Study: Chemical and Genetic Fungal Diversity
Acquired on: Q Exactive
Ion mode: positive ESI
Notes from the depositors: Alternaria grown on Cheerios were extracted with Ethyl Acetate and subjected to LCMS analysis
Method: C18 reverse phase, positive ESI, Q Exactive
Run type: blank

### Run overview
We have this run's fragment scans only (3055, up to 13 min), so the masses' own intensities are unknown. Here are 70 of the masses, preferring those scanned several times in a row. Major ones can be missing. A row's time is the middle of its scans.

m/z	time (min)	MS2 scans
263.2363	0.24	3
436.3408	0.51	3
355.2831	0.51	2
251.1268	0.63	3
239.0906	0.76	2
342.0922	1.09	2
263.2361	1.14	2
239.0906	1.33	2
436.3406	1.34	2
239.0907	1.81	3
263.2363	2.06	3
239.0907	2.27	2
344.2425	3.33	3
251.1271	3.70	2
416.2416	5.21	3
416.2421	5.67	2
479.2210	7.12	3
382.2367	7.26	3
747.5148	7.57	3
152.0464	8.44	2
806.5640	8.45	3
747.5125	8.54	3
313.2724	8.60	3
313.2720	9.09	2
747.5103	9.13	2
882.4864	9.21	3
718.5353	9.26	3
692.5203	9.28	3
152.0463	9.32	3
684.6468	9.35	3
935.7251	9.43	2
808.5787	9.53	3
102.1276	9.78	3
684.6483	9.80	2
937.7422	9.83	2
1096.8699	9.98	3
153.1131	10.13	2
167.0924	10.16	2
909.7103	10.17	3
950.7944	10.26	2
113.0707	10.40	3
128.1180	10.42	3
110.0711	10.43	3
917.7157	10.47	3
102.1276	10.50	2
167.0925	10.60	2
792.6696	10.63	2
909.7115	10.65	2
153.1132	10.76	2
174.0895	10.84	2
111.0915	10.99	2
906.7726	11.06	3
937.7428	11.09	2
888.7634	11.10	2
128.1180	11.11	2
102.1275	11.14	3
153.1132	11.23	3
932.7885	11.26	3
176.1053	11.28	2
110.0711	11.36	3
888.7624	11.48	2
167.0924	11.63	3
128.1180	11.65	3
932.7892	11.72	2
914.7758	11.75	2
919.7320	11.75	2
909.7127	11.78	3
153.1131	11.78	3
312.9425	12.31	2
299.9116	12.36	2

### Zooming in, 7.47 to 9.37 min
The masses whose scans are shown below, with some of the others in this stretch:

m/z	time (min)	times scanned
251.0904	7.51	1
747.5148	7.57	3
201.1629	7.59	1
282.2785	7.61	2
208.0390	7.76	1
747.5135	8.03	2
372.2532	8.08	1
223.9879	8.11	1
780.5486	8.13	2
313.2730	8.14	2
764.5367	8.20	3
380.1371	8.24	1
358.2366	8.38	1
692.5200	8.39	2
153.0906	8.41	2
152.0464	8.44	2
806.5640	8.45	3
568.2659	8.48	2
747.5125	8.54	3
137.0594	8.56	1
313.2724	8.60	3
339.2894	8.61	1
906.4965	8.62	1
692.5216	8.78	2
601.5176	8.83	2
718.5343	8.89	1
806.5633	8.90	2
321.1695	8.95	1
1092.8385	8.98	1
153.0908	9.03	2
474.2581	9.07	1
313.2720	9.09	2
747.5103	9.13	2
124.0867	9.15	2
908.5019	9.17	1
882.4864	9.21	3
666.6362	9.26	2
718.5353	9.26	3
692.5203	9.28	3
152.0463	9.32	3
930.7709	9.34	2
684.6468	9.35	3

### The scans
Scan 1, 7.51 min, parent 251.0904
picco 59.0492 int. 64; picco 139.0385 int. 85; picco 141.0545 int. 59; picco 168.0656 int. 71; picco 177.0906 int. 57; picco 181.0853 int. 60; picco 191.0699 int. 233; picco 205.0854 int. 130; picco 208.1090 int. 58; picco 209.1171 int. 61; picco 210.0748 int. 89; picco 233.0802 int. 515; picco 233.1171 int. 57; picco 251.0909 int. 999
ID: [M+H]+ of C13H14O5, probably Citrinin, CC1=C2C(=COC(C)C2C)C(=O)C(C(=O)O)=C1O. Confidence 0.82.
Possible structures for C13H14O5 [M+H]+ (probability): Citrinin, CC1=C2C(=COC(C)C2C)C(=O)C(C(=O)O)=C1O 0.82; not listed 0.18
Peak formulas, by exact mass: 59.0492: C3H7O+; 139.0385: C7H7O3+; 141.0545: C7H9O3+; 177.0906: C11H13O2+ (C2H2O3 lost); 181.0853: C10H13O3+ (C3H2O2 lost); 191.0699: C11H11O3+ (C2H4O2 lost); 205.0854: C12H13O3+ (CH2O2 lost); 233.0802: C13H13O4+ (H2O lost); 251.0909: C13H15O5+ (precursor)

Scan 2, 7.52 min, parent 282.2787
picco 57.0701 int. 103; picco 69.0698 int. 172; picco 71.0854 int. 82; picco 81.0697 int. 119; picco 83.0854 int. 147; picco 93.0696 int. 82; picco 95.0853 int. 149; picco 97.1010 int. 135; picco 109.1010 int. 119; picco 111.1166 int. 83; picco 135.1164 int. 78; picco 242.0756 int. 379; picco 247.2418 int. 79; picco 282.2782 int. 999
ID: Composition C18H36NO+; not identified further. Confidence 0.99.
Peak formulas, by exact mass: 57.0701: C4H9+; 69.0698: C5H9+; 71.0854: C5H11+; 81.0697: C6H9+; 83.0854: C6H11+; 93.0696: C7H9+; 95.0853: C7H11+; 97.1010: C7H13+; 109.1010: C8H13+; 111.1166: C8H15+; 135.1164: C10H15+; 247.2418: C18H31+ (H2O + NH3 lost); 282.2782: C18H36NO+ (precursor)

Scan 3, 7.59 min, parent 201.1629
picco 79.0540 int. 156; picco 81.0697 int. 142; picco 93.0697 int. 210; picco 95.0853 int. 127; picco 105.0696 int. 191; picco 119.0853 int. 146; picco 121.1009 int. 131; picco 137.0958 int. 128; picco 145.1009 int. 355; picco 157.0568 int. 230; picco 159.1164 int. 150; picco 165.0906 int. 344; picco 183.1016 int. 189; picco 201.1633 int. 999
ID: Tentative composition C15H21+. Confidence 0.76.
Peak formulas, by exact mass: 79.0540: C6H7+; 81.0697: C6H9+; 93.0697: C7H9+; 95.0853: C7H11+; 105.0696: C8H9+ (C7H12 lost); 119.0853: C9H11+ (C6H10 lost); 121.1009: C9H13+ (C6H8 lost); 145.1009: C11H13+ (C4H8 lost); 159.1164: C12H15+ (C3H6 lost); 201.1633: C15H21+ (precursor)

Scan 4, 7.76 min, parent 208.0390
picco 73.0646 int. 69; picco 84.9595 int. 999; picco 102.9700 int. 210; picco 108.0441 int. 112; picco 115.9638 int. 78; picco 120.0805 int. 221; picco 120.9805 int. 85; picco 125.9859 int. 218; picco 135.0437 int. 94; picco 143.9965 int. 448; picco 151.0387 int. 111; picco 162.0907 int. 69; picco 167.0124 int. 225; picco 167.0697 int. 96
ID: Probably not a sample metabolite as such: calcium adduct ion, CaC7H10N3O2+. This scan alone may not settle the call. Confidence 0.79.

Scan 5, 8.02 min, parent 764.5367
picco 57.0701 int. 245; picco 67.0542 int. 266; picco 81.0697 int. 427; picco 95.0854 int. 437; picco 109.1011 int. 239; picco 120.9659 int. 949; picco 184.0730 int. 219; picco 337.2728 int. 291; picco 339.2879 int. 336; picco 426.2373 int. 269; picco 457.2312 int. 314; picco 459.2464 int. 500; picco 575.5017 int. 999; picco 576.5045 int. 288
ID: Fragments with one fitting formula: 109.1011 C8H13+, 95.0854 C7H11+, 81.0697 C6H9+, 67.0542 C5H7+, 57.0701 C4H9+.

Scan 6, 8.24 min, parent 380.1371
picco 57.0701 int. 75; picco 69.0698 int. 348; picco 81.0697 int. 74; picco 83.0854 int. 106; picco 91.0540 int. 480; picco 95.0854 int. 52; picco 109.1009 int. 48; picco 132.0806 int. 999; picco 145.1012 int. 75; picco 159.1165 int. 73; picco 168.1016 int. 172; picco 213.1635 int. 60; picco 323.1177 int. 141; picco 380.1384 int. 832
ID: [M+H]+ of C24H17N3O2; probably Benzomalvin B, CN1C(=O)c2ccccc2-n2c(nc3ccccc3c2=O)C1=Cc1ccccc1 or a near isomer. Confidence 0.83.
Possible structures for C24H17N3O2 [M+H]+ (probability): Benzomalvin B, CN1C(=O)c2ccccc2-n2c(nc3ccccc3c2=O)C1=Cc1ccccc1 0.30; not listed 0.70
Peak formulas, by exact mass: 81.0697: C6H9+; 91.0540: C7H7+; 132.0806: C9H10N+; 323.1177: C22H15N2O+ (C2H3NO lost); 380.1384: C24H18N3O2+ (precursor)

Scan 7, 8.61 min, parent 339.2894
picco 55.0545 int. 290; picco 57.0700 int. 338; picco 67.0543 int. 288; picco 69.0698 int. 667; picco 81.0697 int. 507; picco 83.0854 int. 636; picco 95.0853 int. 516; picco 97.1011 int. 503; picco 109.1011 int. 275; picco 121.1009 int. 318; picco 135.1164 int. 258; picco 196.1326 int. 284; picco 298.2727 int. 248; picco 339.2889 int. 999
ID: Tentative composition C21H39O3+. This scan alone may not settle the call. Confidence 0.79.
Peak formulas, by exact mass: 55.0545: C4H7+; 57.0700: C4H9+; 67.0543: C5H7+; 69.0698: C5H9+; 81.0697: C6H9+; 83.0854: C6H11+; 95.0853: C7H11+; 97.1011: C7H13+; 109.1011: C8H13+; 121.1009: C9H13+; 135.1164: C10H15+; 339.2889: C21H39O3+ (precursor)

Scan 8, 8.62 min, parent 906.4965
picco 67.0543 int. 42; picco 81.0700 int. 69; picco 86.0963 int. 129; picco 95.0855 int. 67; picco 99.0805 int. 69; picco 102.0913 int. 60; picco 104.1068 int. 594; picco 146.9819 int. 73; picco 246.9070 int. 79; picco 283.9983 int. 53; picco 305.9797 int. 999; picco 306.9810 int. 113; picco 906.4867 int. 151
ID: Fragments with one fitting formula: 104.1068 C5H14NO+, 102.0913 C5H12NO+, 99.0805 C6H11O+, 95.0855 C7H11+, 86.0963 C5H12N+, 81.0700 C6H9+. Possible markers: 104.1068 (choline).

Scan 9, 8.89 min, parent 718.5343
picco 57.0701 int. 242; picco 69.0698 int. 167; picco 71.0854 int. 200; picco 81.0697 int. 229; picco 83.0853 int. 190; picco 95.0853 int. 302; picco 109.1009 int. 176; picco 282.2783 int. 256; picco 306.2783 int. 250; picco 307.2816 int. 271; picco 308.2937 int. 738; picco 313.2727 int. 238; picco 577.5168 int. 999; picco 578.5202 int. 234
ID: [M+H]+ of PE 34:1, C39H76NO8P (rule-based lipid annotation).
Peak formulas, by exact mass: 57.0701: C4H9+; 69.0698: C5H9+; 71.0854: C5H11+; 81.0697: C6H9+; 83.0853: C6H11+; 95.0853: C7H11+; 109.1009: C8H13+; 282.2783: C18H36NO+; 306.2783: C20H36NO+; 308.2937: C20H38NO+; 313.2727: C19H37O3+; 577.5168: C37H69O4+

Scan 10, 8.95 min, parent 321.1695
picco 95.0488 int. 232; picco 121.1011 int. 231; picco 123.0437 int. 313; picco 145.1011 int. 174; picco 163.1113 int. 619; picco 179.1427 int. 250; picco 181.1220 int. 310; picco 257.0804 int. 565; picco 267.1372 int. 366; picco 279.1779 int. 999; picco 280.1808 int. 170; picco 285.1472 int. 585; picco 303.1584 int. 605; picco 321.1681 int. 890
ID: C18H25O5+; most likely C18H24O5 as [M+H]+. No structure assigned. Confidence 0.84.
Peak formulas, by exact mass: 95.0488: C6H7O+; 121.1011: C9H13+; 123.0437: C7H7O2+; 145.1011: C11H13+; 163.1113: C11H15O+; 179.1427: C12H19O+; 181.1220: C11H17O2+; 267.1372: C18H19O2+ (3 H2O lost); 285.1472: C18H21O3+ (2 H2O lost); 303.1584: C18H23O4+ (H2O lost); 321.1681: C18H25O5+ (precursor)

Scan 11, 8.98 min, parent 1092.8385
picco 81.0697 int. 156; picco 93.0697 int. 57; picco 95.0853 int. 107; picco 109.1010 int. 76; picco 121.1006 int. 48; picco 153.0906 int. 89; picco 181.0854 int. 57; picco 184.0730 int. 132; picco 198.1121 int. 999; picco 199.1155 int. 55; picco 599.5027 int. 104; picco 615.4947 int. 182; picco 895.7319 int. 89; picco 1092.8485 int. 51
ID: Fragments with one fitting formula: 109.1010 C8H13+, 95.0853 C7H11+, 93.0697 C7H9+, 81.0697 C6H9+.

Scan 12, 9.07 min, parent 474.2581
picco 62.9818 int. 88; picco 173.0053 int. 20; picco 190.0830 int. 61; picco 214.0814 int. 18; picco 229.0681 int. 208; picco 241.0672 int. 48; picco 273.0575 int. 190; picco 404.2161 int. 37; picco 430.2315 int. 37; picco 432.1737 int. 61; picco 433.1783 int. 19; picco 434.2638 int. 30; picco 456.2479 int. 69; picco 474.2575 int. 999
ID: Neutral losses: H2O to 456.2479.

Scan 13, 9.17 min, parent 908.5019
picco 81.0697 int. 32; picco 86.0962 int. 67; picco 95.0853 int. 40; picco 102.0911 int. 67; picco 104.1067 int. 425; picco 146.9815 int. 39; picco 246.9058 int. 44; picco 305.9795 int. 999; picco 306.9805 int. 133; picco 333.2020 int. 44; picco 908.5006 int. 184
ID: Fragments with one fitting formula: 104.1067 C5H14NO+, 102.0911 C5H12NO+, 86.0962 C5H12N+. Possible markers: 104.1067 (choline).

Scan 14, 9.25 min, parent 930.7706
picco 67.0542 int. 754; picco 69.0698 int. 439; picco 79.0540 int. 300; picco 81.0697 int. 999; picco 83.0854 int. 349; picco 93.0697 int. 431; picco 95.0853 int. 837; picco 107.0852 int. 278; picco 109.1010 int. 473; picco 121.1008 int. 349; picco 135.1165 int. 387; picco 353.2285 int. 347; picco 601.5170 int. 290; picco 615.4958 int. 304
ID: C57H104NO8+; most likely C57H100O8 as [M+NH4]+. No structure assigned. Confidence 0.86.
Peak formulas, by exact mass: 67.0542: C5H7+; 69.0698: C5H9+; 79.0540: C6H7+; 81.0697: C6H9+; 83.0854: C6H11+; 93.0697: C7H9+; 95.0853: C7H11+; 107.0852: C8H11+; 109.1010: C8H13+; 121.1008: C9H13+; 135.1165: C10H15+; 601.5170: C39H69O4+; 615.4958: C39H67O5+

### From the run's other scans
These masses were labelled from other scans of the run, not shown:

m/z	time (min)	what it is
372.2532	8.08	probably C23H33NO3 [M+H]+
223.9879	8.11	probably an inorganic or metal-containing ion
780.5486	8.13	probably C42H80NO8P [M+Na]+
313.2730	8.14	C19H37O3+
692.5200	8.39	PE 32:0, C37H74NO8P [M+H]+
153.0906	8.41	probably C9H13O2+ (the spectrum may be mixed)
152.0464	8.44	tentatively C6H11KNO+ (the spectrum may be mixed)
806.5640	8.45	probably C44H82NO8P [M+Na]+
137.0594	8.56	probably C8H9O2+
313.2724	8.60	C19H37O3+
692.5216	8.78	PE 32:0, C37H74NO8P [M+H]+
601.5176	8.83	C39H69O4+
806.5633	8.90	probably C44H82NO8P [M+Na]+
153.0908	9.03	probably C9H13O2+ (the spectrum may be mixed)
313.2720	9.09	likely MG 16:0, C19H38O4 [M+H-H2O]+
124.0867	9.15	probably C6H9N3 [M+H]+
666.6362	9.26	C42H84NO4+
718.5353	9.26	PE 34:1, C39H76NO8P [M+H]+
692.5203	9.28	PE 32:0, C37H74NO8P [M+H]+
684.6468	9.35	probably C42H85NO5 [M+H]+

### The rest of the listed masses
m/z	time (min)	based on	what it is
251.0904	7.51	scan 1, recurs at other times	likely Citrinin, C13H14O5 [M+H]+ (perhaps background, or a peak's tail)
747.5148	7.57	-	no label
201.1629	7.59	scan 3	tentatively C15H21+
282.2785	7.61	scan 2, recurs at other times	C18H36NO+ (perhaps background, or a peak's tail)
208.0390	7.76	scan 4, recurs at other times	probably a calcium adduct ion (perhaps background, or a peak's tail)
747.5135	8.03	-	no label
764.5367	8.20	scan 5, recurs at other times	no label (perhaps background, or a peak's tail)
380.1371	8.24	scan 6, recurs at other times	likely Benzomalvin B or an isomer, C24H17N3O2 [M+H]+ (perhaps background, or a peak's tail)
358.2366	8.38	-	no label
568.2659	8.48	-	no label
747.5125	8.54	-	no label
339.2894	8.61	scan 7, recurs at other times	tentatively C21H39O3+ (perhaps background, or a peak's tail)
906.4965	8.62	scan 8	no label
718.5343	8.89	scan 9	PE 34:1, C39H76NO8P [M+H]+
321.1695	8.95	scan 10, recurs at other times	probably C18H24O5 [M+H]+ (perhaps background, or a peak's tail)
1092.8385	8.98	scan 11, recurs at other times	no label (perhaps background, or a peak's tail)
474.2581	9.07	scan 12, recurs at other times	no label (perhaps background, or a peak's tail)
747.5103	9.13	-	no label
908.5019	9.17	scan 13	no label
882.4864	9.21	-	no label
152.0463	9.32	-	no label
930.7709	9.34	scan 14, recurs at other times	probably C57H100O8 [M+NH4]+ (perhaps background, or a peak's tail)